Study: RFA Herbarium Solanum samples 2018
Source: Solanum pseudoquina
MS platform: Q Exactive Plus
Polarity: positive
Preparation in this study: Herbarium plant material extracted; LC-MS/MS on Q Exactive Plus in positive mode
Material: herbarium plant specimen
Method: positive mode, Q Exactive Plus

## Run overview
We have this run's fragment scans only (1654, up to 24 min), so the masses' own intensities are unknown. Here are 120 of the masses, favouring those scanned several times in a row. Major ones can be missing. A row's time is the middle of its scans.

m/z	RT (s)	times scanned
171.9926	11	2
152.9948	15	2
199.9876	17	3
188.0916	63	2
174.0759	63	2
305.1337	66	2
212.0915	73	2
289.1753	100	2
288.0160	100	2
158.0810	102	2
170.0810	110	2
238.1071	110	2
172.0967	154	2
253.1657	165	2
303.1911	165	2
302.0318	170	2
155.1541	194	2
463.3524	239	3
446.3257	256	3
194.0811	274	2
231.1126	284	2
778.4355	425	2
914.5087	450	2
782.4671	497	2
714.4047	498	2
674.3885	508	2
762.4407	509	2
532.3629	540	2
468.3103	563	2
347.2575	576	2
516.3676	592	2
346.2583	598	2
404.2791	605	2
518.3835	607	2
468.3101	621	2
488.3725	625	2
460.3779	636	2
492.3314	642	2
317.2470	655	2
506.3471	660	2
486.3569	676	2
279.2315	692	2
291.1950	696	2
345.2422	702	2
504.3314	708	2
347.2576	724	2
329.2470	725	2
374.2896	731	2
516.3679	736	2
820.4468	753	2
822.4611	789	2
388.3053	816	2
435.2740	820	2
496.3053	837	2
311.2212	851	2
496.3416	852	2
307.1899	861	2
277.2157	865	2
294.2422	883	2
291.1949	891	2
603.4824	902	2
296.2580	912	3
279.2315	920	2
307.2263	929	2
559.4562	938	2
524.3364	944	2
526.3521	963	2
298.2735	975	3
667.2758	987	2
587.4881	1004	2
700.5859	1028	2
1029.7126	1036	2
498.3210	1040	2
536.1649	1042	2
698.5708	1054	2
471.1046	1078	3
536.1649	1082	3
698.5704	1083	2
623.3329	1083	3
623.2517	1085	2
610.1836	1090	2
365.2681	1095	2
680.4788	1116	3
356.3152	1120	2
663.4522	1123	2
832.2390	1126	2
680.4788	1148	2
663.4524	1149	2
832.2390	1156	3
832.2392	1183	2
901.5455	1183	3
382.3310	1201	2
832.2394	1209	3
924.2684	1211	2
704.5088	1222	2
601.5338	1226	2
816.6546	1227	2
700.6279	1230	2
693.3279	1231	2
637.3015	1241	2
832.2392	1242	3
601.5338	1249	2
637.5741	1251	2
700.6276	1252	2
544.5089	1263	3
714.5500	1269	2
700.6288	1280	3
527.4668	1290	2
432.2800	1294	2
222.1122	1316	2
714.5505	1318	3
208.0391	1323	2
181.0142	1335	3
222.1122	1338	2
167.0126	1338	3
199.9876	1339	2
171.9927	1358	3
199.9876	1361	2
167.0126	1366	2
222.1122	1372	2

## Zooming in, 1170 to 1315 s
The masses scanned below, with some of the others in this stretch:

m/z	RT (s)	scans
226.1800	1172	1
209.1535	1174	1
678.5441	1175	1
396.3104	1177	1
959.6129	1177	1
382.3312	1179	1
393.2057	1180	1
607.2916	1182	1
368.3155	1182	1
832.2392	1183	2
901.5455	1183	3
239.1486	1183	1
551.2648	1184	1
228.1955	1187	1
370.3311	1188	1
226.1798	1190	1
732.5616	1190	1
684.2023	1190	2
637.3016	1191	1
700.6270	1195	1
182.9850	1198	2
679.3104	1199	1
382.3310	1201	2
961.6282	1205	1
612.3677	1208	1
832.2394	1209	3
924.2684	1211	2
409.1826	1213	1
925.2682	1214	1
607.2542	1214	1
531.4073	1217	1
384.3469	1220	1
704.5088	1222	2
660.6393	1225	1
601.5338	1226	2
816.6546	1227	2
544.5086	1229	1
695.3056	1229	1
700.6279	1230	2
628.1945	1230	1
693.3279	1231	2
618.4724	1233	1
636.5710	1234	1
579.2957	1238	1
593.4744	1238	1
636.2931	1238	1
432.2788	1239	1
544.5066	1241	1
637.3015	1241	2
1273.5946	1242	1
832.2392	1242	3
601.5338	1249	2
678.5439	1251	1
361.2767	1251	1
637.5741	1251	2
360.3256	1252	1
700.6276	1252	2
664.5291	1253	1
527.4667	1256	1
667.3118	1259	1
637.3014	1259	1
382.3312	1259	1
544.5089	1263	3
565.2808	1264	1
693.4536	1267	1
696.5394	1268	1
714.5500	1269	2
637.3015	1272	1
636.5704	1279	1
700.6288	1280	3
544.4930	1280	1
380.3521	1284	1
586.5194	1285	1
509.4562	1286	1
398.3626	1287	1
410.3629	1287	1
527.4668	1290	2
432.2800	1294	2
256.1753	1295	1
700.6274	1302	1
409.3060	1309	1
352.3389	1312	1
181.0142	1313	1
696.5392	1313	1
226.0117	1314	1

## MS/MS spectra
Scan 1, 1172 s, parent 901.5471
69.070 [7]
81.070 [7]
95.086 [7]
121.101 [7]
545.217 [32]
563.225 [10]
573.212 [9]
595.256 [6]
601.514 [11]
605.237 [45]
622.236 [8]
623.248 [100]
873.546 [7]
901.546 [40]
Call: Tentative composition C55H73N4O7+.
Annotated peaks: 69.070: C5H9+ | 81.070: C6H9+ | 95.086: C7H11+ | 121.101: C9H13+ | 545.217: C33H29N4O4+ | 573.212: C34H29N4O5+ | 605.237: C35H33N4O6+ | 623.248: C35H35N4O7+ | 901.546: C55H73N4O7+ precursor
Chance of each structure for C55H72N4O7 [M+H]+: C=Cc1c(C)c2cc3nc(c4c5[nH]c(cc6nc(cc1[nH]2)C(C=O)=C6CC)c(C)c5C(=O)C4(O)C(=O)OC)C(CCC(=O)OCC=C(C)CCCC(C)CCCC(C)CCCC(C)C)C3C: 39% | none of these: 61%

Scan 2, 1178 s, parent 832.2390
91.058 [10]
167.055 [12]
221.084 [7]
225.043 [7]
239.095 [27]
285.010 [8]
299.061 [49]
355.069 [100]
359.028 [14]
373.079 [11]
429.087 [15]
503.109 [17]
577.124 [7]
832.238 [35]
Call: Reads as siloxane background ion.

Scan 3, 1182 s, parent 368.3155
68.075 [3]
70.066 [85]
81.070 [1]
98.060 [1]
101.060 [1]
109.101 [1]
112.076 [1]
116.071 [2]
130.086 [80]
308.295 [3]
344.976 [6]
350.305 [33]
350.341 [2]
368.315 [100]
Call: Tentatively methyl (2S)-1-hexadecanoylpyrrolidine-2-carboxylate, CCCCCCCCCCCCCCCC(=O)N1CCCC1C(=O)OC or a related isomer (C22H41NO3, [M+H]+).
Annotated peaks: 70.066: C4H8N+ | 130.086: C6H12NO2+ | 350.305: C22H40NO2+ loss of H2O | 368.315: C22H42NO3+ precursor
Chance of each structure for C22H41NO3 [M+H]+: methyl (2S)-1-hexadecanoylpyrrolidine-2-carboxylate, CCCCCCCCCCCCCCCC(=O)N1CCCC1C(=O)OC: 42% | none of these: 58%

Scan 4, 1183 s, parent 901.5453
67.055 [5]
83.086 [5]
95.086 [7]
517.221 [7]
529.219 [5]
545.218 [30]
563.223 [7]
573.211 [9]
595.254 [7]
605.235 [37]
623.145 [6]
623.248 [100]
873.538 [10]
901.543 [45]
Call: Tentative composition C55H73N4O7+.
Annotated peaks: 67.055: C5H7+ | 83.086: C6H11+ | 95.086: C7H11+ | 545.218: C33H29N4O4+ | 573.211: C34H29N4O5+ | 595.254: C34H35N4O6+ | 623.248: C35H35N4O7+ | 901.543: C55H73N4O7+ precursor
Chance of each structure for C55H72N4O7 [M+H]+: C=Cc1c(C)c2cc3nc(c4c5[nH]c(cc6nc(cc1[nH]2)C(C=O)=C6CC)c(C)c5C(=O)C4(O)C(=O)OC)C(CCC(=O)OCC=C(C)CCCC(C)CCCC(C)CCCC(C)C)C3C: 39% | none of these: 61%

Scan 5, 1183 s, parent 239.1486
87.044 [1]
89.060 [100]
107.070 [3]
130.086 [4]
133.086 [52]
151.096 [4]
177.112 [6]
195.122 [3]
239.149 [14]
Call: Likely pentaethylene glycol, OCCOCCOCCOCCOCCO (C10H22O6, [M+H]+). Class: Organooxygen compounds.
Annotated peaks: 89.060: C4H9O2+ (piece *CCOCCO) | 133.086: C6H13O3+ (piece *CCOCCOCCO) | 151.096: C6H15O4+ (piece *OCCOCCOCCO) | 177.112: C8H17O4+ (piece *CCOCCOCCOCCO) | 239.149: C10H23O6+ precursor
Chance of each structure for C10H22O6 [M+H]+: pentaethylene glycol, OCCOCCOCCOCCOCCO: 90% | none of these: 10%

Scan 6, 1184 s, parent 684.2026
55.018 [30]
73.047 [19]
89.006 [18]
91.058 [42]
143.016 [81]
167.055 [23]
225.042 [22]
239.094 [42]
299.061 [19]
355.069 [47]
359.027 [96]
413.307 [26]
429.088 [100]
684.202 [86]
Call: Reads as siloxane background ion.

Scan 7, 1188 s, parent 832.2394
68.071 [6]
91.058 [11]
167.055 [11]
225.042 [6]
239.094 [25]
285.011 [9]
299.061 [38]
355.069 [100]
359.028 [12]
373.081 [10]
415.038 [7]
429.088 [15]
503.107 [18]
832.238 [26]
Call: Reads as siloxane background ion.

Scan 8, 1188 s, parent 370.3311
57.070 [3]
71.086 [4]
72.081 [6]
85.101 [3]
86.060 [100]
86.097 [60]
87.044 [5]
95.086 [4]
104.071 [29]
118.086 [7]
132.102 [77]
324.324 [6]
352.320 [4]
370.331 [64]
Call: C22H44NO3+; most likely C22H43NO3 as [M+H]+. No structure assigned.
Annotated peaks: 72.081: C4H10N+ | 86.060: C4H8NO+ | 86.097: C5H12N+ | 87.044: C4H7O2+ | 104.071: C4H10NO2+ | 118.086: C5H12NO2+ | 132.102: C6H14NO2+ | 370.331: C22H44NO3+ precursor
Chance of each structure for C22H43NO3 [M+H]+: N-Stearoyl GABA, CCCCCCCCCCCCCCCCCC(=O)NCCCC(=O)O: 24% | none of these: 76%

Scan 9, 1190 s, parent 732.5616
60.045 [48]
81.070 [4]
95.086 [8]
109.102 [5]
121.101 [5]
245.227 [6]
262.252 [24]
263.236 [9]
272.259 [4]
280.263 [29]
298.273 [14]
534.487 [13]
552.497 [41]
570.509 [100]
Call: C40H78NO10+; most likely C40H77NO10 as [M+H]+. No structure assigned. Class: Sphingolipids.
Annotated peaks: 60.045: C2H6NO+ | 81.070: C6H9+ | 95.086: C7H11+ | 109.102: C8H13+ | 121.101: C9H13+ | 245.227: C18H29+ | 262.252: C18H32N+ | 263.236: C18H31O+ | 272.259: C16H34NO2+ | 280.263: C18H34NO+ | 534.487: C34H64NO3+ | 552.497: C34H66NO4+ | 570.509: C34H68NO5+

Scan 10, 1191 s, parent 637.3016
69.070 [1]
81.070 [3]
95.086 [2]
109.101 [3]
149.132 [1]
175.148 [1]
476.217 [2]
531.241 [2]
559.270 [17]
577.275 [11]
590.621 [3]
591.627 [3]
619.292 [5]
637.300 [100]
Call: Tentative composition C37H41N4O6+.
Annotated peaks: 69.070: C5H9+ | 81.070: C6H9+ | 95.086: C7H11+ | 109.101: C8H13+ | 149.132: C11H17+ | 175.148: C13H19+ | 476.217: C27H30N3O5+ | 559.270: C35H35N4O3+ loss of C2H6O3 | 619.292: C37H39N4O5+ loss of H2O | 637.300: C37H41N4O6+ precursor

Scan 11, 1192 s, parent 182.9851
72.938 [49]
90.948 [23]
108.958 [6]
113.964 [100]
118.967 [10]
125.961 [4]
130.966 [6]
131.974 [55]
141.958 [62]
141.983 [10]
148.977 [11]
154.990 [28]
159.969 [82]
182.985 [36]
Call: Reads as inorganic or metal-containing ion.

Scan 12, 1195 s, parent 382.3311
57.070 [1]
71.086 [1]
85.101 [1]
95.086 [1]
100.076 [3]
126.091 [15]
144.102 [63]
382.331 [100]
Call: The ion is C23H44NO3+.
Annotated peaks: 100.076: C5H10NO+ | 126.091: C7H12NO+ | 144.102: C7H14NO2+ | 382.331: C23H44NO3+ precursor

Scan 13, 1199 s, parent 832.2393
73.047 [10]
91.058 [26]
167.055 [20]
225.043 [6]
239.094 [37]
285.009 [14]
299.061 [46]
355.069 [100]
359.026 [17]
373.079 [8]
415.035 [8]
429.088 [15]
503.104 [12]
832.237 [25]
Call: Reads as siloxane background ion.

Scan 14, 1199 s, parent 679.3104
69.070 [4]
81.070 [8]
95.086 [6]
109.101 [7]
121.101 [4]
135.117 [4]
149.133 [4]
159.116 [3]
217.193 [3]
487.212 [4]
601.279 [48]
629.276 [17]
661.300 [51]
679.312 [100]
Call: Tentative composition C38H47O11+.
Annotated peaks: 69.070: C5H9+ | 81.070: C6H9+ | 95.086: C7H11+ | 109.101: C8H13+ | 121.101: C9H13+ | 135.117: C10H15+ | 149.133: C11H17+ | 159.116: C12H15+ | 601.279: C36H41O8+ loss of C2H6O3 | 661.300: C38H45O10+ loss of H2O | 679.312: C38H47O11+ precursor

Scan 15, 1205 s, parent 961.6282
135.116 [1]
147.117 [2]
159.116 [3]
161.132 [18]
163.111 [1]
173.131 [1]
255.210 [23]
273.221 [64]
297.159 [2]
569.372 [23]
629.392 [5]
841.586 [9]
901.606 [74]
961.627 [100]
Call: Neutral losses: C2H4O2 to 901.606. Low-mass fragments fit 161.132 C12H17+.

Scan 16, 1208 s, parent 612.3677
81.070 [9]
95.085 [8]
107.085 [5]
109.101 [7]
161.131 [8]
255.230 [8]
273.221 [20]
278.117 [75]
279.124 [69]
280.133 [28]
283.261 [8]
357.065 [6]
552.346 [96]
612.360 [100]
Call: Neutral losses: C2H4O2 to 552.346. Low-mass fragments fit 109.101 C8H13+, 107.085 C8H11+, 95.085 C7H11+, 81.070 C6H9+.

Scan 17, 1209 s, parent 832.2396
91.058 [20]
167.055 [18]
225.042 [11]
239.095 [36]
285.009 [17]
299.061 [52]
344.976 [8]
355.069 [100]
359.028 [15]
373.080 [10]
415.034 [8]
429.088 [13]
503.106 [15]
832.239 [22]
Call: Reads as siloxane background ion.

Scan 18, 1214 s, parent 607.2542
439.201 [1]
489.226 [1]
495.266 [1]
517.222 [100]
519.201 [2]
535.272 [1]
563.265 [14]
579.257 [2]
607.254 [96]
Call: C35H35N4O6+; most likely C35H34N4O6 as [M+H]+. No structure assigned. Class: Tetrapyrroles and derivatives.
Annotated peaks: 517.222: C32H29N4O3+ loss of C3H6O3 | 563.265: C34H35N4O4+ loss of CO2 | 607.254: C35H35N4O6+ precursor

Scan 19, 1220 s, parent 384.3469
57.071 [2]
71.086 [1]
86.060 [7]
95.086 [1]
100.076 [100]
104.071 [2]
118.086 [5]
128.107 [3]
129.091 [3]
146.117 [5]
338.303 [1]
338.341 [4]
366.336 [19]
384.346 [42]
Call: Likely N-Stearoyl valine, CCCCCCCCCCCCCCCCCC(=O)NC(C(=O)O)C(C)C or a close isomer (C23H45NO3, [M+H]+). Class: Carboxylic acids and derivatives.
Annotated peaks: 86.060: C4H8NO+ | 100.076: C5H10NO+ | 118.086: C5H12NO2+ | 146.117: C7H16NO2+ | 338.341: C22H44NO+ loss of CH2O2 | 366.336: C23H44NO2+ loss of H2O | 384.346: C23H46NO3+ precursor

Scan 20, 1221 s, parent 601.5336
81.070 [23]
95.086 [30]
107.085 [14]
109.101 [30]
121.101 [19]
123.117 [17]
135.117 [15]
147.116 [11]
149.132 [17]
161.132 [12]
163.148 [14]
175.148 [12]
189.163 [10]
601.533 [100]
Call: C43H69O+ fits the precursor's mass; [M+H]+ of C43H68O. Structure not assigned.
Annotated peaks: 81.070: C6H9+ | 95.086: C7H11+ | 107.085: C8H11+ | 109.101: C8H13+ | 121.101: C9H13+ | 123.117: C9H15+ | 135.117: C10H15+ | 147.116: C11H15+ | 149.132: C11H17+ | 161.132: C12H17+ | 163.148: C12H19+ | 175.148: C13H19+ | 189.163: C14H21+ | 601.533: C43H69O+ precursor

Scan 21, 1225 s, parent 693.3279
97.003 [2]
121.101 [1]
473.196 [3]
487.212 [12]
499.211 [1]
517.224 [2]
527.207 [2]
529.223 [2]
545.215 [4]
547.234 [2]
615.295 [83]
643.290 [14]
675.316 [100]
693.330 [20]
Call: C40H45N4O7+; most likely C40H44N4O7 as [M+H]+. No structure assigned.
Annotated peaks: 615.295: C38H39N4O4+ loss of C2H6O3 | 643.290: C39H39N4O5+ | 675.316: C40H43N4O6+ loss of H2O | 693.330: C40H45N4O7+ precursor

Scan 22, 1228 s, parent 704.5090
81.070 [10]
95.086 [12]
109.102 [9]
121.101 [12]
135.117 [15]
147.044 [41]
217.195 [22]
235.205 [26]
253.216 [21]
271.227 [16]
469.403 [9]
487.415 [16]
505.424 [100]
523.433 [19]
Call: C41H70NO8+; most likely C41H66O8 as [M+NH4]+. No structure assigned.
Annotated peaks: 81.070: C6H9+ | 95.086: C7H11+ | 109.102: C8H13+ | 121.101: C9H13+ | 135.117: C10H15+ | 147.044: C9H7O2+ | 217.195: C16H25+ | 235.205: C16H27O+ | 253.216: C16H29O2+ | 271.227: C16H31O3+ | 469.403: C32H53O2+ | 487.415: C32H55O3+ | 505.424: C32H57O4+

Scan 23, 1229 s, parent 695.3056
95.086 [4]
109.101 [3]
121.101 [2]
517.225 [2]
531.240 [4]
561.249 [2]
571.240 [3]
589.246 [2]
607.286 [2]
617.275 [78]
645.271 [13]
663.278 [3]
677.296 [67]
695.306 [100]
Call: Neutral losses: H2O to 677.296. Low-mass fragments fit 95.086 C7H11+. Formula candidates: C37H45F2N4O5S+, score 0.50.

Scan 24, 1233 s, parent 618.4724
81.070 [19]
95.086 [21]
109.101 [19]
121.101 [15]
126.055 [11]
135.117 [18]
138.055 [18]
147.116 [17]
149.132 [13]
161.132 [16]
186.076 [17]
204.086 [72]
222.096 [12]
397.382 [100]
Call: Tentatively CCC(CCC(C)C1CCC2C3CC=C4CC(OC5OC(CO)C(O)C(O)C5NC(C)=O)CCC4(C)C3CCC12C)C(C)C or a related isomer (C37H63NO6, [M+H]+). Class: Steroids and steroid derivatives.
Annotated peaks: 81.070: C6H9+ | 95.086: C7H11+ | 109.101: C8H13+ | 121.101: C9H13+ | 126.055: C6H8NO2+ | 135.117: C10H15+ | 138.055: C7H8NO2+ | 147.116: C11H15+ | 149.132: C11H17+ | 161.132: C12H17+ | 186.076: C8H12NO4+ | 204.086: C8H14NO5+ | 222.096: C8H16NO6+ | 397.382: C29H49+
Chance of each structure for C37H63NO6 [M+H]+: CCC(CCC(C)C1CCC2C3CC=C4CC(OC5OC(CO)C(O)C(O)C5NC(C)=O)CCC4(C)C3CCC12C)C(C)C: 38% | none of these: 62%

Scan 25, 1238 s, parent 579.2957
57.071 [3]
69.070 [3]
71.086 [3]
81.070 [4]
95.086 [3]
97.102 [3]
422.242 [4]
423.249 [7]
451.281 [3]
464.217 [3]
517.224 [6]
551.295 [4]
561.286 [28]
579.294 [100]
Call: Neutral losses: H2O to 561.286. Low-mass fragments fit 95.086 C7H11+, 81.070 C6H9+.

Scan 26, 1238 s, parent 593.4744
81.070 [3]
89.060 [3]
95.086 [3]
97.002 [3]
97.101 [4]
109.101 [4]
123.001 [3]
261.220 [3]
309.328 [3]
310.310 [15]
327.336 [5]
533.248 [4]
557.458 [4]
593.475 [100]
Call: Low-mass fragments fit 109.101 C8H13+, 97.101 C7H13+, 89.060 C4H9O2+, 81.070 C6H9+. Commonly read as 89.060 (polyethylene glycol unit), though other structures fit.

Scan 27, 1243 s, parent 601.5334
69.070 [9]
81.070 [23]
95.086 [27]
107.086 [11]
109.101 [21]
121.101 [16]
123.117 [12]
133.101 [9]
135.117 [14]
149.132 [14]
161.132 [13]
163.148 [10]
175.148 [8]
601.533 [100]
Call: Level 4: C43H68O | [M+H]+.
Annotated peaks: 69.070: C5H9+ | 81.070: C6H9+ | 95.086: C7H11+ | 107.086: C8H11+ | 109.101: C8H13+ | 121.101: C9H13+ | 123.117: C9H15+ | 133.101: C10H13+ | 135.117: C10H15+ | 149.132: C11H17+ | 161.132: C12H17+ | 163.148: C12H19+ | 175.148: C13H19+ | 601.533: C43H69O+ precursor

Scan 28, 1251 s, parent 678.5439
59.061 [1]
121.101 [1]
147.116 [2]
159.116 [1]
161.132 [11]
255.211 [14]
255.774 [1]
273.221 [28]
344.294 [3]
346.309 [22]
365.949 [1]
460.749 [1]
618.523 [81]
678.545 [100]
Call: Neutral losses: C2H4O2 to 618.523. Formula candidates: C44H72NO4+, score 0.74. Under C44H72NO4+: fragment formulas: 618.523 C42H68NO2+, 346.309 C23H40NO+, 273.221 C19H29O+, 255.211 C19H27+, 161.132 C12H17+.

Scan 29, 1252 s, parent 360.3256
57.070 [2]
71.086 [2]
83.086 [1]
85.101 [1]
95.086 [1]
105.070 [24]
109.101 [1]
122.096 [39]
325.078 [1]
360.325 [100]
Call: C24H42NO+; most likely C24H41NO as [M+H]+. No structure assigned. Class: Fatty Acyls.
Annotated peaks: 71.086: C5H11+ | 105.070: C8H9+ | 122.096: C8H12N+ | 360.325: C24H42NO+ precursor

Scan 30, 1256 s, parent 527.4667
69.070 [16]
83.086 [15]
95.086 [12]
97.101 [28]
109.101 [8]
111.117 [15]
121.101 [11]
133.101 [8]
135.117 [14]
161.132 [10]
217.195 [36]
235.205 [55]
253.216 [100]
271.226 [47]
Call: Tentative composition C32H63O5+.
Annotated peaks: 69.070: C5H9+ | 83.086: C6H11+ | 95.086: C7H11+ | 97.101: C7H13+ | 109.101: C8H13+ | 111.117: C8H15+ | 121.101: C9H13+ | 133.101: C10H13+ | 135.117: C10H15+ | 161.132: C12H17+ | 217.195: C16H25+ | 235.205: C16H27O+ | 253.216: C16H29O2+ | 271.226: C16H31O3+

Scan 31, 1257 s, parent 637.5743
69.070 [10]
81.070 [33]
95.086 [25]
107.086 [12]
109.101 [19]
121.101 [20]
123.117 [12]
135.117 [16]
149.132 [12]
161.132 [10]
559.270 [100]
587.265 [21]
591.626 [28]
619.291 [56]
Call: Tentative composition C43H74NO2+. The selected precursor is its M+1 isotope peak.

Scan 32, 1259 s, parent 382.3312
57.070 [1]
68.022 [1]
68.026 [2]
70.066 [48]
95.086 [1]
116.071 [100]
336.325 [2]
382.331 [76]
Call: C23H44NO3+; most likely C23H43NO3 as [M+H]+. No structure assigned. Class: Carboxylic acids and derivatives.
Annotated peaks: 70.066: C4H8N+ | 116.071: C5H10NO2+ | 382.331: C23H44NO3+ precursor
Chance of each structure for C23H43NO3 [M+H]+: N-Stearoyl proline, CCCCCCCCCCCCCCCCCC(=O)N1CCCC1C(=O)O: 43% | none of these: 57%

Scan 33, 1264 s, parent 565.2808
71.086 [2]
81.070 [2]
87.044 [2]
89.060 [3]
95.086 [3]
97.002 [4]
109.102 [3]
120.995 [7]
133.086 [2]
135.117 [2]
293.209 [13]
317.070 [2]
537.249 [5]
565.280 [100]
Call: Neutral losses: C2H4 to 537.249. Low-mass fragments fit 133.086 C6H13O3+, 109.102 C8H13+, 95.086 C7H11+, 89.060 C4H9O2+, 87.044 C4H7O2+, 81.070 C6H9+. Commonly read as 133.086 (polyethylene glycol unit), 89.060 (polyethylene glycol unit), though other structures fit.

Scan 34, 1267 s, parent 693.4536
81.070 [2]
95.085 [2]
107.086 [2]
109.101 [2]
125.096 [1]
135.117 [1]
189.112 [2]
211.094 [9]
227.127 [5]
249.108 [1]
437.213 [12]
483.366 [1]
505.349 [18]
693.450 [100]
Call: Tentative composition C37H66NaO10+.
Annotated peaks: 81.070: C6H9+ | 95.085: C7H11+ | 107.086: C8H11+ | 109.101: C8H13+ | 125.096: C8H13O+ | 135.117: C10H15+ | 189.112: C9H17O4+ | 211.094: C9H16NaO4+ | 227.127: C12H19O4+ | 437.213: C21H34NaO8+ | 483.366: C26H52NaO6+ | 505.349: C28H50NaO6+ | 693.450: C37H66NaO10+ precursor

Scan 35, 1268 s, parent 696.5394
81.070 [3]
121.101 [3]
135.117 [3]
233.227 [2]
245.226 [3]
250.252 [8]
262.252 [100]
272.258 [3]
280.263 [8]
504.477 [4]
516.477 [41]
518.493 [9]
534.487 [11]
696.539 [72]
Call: C40H74NO8+; most likely C40H73NO8 as [M+H]+. No structure assigned. Class: Sphingolipids.
Annotated peaks: 250.252: C17H32N+ | 262.252: C18H32N+ | 280.263: C18H34NO+ | 504.477: C33H62NO2+ | 516.477: C34H62NO2+ | 518.493: C34H64NO2+ | 534.487: C34H64NO3+ | 696.539: C40H74NO8+ precursor

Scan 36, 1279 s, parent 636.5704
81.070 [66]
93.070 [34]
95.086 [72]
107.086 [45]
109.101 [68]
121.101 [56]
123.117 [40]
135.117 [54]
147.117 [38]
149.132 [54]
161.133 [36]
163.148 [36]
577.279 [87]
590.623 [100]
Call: C43H74NO2+; most likely C43H70O2 as [M+NH4]+. No structure assigned.
Annotated peaks: 81.070: C6H9+ | 93.070: C7H9+ | 95.086: C7H11+ | 107.086: C8H11+ | 109.101: C8H13+ | 121.101: C9H13+ | 123.117: C9H15+ | 135.117: C10H15+ | 147.117: C11H15+ | 149.132: C11H17+ | 161.133: C12H17+ | 163.148: C12H19+

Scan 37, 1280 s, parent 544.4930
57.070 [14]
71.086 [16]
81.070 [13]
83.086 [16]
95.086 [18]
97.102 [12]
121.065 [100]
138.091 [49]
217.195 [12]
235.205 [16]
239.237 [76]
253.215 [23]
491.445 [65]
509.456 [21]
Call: The ion is C32H66NO5+.
Annotated peaks: 57.070: C4H9+ | 71.086: C5H11+ | 81.070: C6H9+ | 83.086: C6H11+ | 95.086: C7H11+ | 97.102: C7H13+ | 121.065: C8H9O+ | 217.195: C16H25+ | 235.205: C16H27O+ | 239.237: C16H31O+ | 253.215: C16H29O2+ | 491.445: C32H59O3+ loss of 2 H2O + NH3 | 509.456: C32H61O4+ loss of H2O + NH3

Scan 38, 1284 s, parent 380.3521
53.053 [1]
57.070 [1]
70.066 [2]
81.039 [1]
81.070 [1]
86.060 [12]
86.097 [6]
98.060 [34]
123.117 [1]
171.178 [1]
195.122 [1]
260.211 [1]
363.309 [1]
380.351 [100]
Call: The ion is C24H46NO2+. Class: Pyrrolidines.
Annotated peaks: 70.066: C4H8N+ | 86.060: C4H8NO+ | 86.097: C5H12N+ | 98.060: C5H8NO+ | 380.351: C24H46NO2+ precursor

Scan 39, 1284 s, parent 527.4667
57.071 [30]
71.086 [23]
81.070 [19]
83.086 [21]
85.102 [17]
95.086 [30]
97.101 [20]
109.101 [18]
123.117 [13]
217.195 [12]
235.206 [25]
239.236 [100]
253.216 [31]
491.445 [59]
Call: C32H63O5+; most likely C32H62O5 as [M+H]+. No structure assigned.
Annotated peaks: 57.071: C4H9+ | 71.086: C5H11+ | 81.070: C6H9+ | 83.086: C6H11+ | 85.102: C6H13+ | 95.086: C7H11+ | 97.101: C7H13+ | 109.101: C8H13+ | 123.117: C9H15+ | 217.195: C16H25+ | 235.206: C16H27O+ | 239.236: C16H31O+ | 253.216: C16H29O2+ | 491.445: C32H59O3+ loss of 2 H2O

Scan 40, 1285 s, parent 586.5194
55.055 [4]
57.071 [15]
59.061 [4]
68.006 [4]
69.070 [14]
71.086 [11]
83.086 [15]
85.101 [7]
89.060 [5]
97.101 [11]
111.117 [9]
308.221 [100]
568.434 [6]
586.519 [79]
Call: Formula candidates: C38H68NO3+, score 0.66. The first would be C38H67NO3 as [M+H]+. Under C38H68NO3+: assigned product ions: 308.221 C18H30NO3+, 111.117 C8H15+, 97.101 C7H13+, 85.101 C6H13+, 83.086 C6H11+, 71.086 C5H11+, 69.070 C5H9+, 57.071 C4H9+.

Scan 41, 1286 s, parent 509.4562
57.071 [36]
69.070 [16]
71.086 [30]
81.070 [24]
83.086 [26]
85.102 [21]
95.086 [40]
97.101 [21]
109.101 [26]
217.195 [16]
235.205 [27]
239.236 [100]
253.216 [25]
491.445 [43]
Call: Elutes with scan 39, and together they fit one molecule, C32H62O5, as [M+H]+ there and [M+H-H2O]+ here. So this ion is probably C32H61O4+.
Annotated peaks: 57.071: C4H9+ | 69.070: C5H9+ | 71.086: C5H11+ | 81.070: C6H9+ | 83.086: C6H11+ | 85.102: C6H13+ | 95.086: C7H11+ | 97.101: C7H13+ | 109.101: C8H13+ | 217.195: C16H25+ | 235.205: C16H27O+ | 239.236: C16H31O+ | 253.216: C16H29O2+ | 491.445: C32H59O3+ loss of H2O

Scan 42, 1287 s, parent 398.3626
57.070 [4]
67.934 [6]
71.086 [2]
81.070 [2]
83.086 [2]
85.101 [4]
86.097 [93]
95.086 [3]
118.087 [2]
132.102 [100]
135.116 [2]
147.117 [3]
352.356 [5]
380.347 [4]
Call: [M+H]+ of C24H47NO3; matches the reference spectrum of CCCCCCCCCCCCCCCCCC(=O)NC(CC(C)C)C(=O)O. The spectrum does not place double bonds or branches.
Annotated peaks: 71.086: C5H11+ | 81.070: C6H9+ | 83.086: C6H11+ | 85.101: C6H13+ | 86.097: C5H12N+ | 95.086: C7H11+ | 132.102: C6H14NO2+ | 352.356: C23H46NO+ loss of CH2O2

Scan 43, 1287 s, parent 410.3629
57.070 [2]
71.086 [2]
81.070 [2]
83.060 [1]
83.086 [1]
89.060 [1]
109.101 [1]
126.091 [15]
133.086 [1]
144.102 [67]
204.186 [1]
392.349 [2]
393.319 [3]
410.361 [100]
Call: Tentative composition C25H48NO3+.
Annotated peaks: 126.091: C7H12NO+ | 144.102: C7H14NO2+ | 410.361: C25H48NO3+ precursor

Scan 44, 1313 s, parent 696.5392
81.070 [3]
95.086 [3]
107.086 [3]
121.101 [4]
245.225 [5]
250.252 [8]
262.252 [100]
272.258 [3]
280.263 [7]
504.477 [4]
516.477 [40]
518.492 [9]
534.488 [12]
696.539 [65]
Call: C40H74NO8+; most likely C40H73NO8 as [M+H]+. No structure assigned. Class: Sphingolipids.
Annotated peaks: 250.252: C17H32N+ | 262.252: C18H32N+ | 280.263: C18H34NO+ | 504.477: C33H62NO2+ | 516.477: C34H62NO2+ | 518.492: C34H64NO2+ | 534.488: C34H64NO3+ | 696.539: C40H74NO8+ precursor

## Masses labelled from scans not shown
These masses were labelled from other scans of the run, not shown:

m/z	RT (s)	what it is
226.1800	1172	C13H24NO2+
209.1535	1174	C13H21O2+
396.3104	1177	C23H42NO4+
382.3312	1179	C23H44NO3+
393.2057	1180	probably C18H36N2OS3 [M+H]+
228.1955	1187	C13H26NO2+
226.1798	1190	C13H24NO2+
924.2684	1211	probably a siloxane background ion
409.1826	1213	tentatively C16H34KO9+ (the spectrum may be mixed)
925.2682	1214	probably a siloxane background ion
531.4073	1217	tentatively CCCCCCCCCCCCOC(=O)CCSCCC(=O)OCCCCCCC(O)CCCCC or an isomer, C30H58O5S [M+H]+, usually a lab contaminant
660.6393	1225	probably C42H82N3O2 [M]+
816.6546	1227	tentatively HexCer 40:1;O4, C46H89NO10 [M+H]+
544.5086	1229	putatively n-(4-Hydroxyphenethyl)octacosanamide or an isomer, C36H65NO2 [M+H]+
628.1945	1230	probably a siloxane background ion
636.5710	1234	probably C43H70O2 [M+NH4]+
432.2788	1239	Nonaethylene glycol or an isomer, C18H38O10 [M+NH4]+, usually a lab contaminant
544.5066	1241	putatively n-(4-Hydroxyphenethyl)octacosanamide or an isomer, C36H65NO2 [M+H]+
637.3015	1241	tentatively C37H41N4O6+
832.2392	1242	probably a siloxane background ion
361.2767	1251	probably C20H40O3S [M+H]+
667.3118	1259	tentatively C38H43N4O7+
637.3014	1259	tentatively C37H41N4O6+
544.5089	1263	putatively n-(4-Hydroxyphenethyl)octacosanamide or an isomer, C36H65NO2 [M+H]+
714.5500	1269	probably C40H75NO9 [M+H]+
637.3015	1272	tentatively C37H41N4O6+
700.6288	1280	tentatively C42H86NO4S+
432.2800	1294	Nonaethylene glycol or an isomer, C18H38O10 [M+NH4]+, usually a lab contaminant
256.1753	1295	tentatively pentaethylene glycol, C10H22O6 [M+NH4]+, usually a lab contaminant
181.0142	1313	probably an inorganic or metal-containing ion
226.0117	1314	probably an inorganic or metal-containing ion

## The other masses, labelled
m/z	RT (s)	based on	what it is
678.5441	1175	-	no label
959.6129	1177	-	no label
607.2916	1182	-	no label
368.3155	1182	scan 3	tentatively methyl (2S)-1-hexadecanoylpyrrolidine-2-carboxylate or an isomer, C22H41NO3 [M+H]+
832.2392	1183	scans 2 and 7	probably a siloxane background ion
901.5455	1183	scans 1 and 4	tentatively C55H73N4O7+
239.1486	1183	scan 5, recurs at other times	likely pentaethylene glycol, C10H22O6 [M+H]+, usually a lab contaminant (perhaps background, or a peak's tail)
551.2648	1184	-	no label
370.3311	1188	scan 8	probably C22H43NO3 [M+H]+
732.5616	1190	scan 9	probably C40H77NO10 [M+H]+
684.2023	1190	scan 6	probably a siloxane background ion
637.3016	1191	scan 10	tentatively C37H41N4O6+
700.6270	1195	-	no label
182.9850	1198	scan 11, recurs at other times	probably an inorganic or metal-containing ion (perhaps background, or a peak's tail)
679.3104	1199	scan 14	tentatively C38H47O11+
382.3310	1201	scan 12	C23H44NO3+
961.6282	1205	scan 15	no label
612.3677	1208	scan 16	no label
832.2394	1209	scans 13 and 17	probably a siloxane background ion
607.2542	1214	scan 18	probably C35H34N4O6 [M+H]+
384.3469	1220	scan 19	likely N-Stearoyl valine or an isomer, C23H45NO3 [M+H]+
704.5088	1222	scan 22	probably C41H66O8 [M+NH4]+
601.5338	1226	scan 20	probably C43H68O [M+H]+
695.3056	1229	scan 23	no label
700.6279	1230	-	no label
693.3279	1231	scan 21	probably C40H44N4O7 [M+H]+
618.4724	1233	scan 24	tentatively CCC(CCC(C)C1CCC2C3CC=C4CC(OC5OC(CO)C(O)C(O)C5NC(C)=O)CCC4(C)C3CCC12C)C(C)C or an isomer, C37H63NO6 [M+H]+
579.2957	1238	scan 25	no label
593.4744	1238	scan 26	no label
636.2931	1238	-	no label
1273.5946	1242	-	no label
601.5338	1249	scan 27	probably C43H68O [M+H]+
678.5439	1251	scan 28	no label
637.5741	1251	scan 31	perhaps an isotope peak of C43H74NO2+
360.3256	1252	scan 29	probably C24H41NO [M+H]+
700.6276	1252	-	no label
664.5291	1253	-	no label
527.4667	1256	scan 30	tentatively C32H63O5+
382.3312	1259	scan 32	probably C23H43NO3 [M+H]+
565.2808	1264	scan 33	no label
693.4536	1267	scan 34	tentatively C37H66NaO10+
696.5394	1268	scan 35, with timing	probably [M+H-H2O]+ of the molecule that gives 714.5500 (C40H75NO9)
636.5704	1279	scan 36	probably C43H70O2 [M+NH4]+
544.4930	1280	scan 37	C32H66NO5+
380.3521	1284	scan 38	C24H46NO2+
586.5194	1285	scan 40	no label
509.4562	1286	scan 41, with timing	probably [M+H-H2O]+ of the molecule that gives 527.4668 (C32H62O5)
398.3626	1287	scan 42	putatively CCCCCCCCCCCCCCCCCC(=O)NC(CC(C)C)C(=O)O or an isomer, C24H47NO3 [M+H]+
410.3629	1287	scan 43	tentatively C25H48NO3+
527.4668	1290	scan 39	probably C32H62O5 [M+H]+
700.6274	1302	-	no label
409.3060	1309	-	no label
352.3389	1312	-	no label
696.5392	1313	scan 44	probably C40H73NO8 [M+H]+

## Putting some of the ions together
- At 1269 s, 2 masses probably come from one molecule, C40H75NO9: 714.5500 [M+H]+ and 696.5394 [M+H-H2O]+.
- At 1290 s, 2 masses probably come from one molecule, C32H62O5: 527.4668 [M+H]+ and 509.4562 [M+H-H2O]+.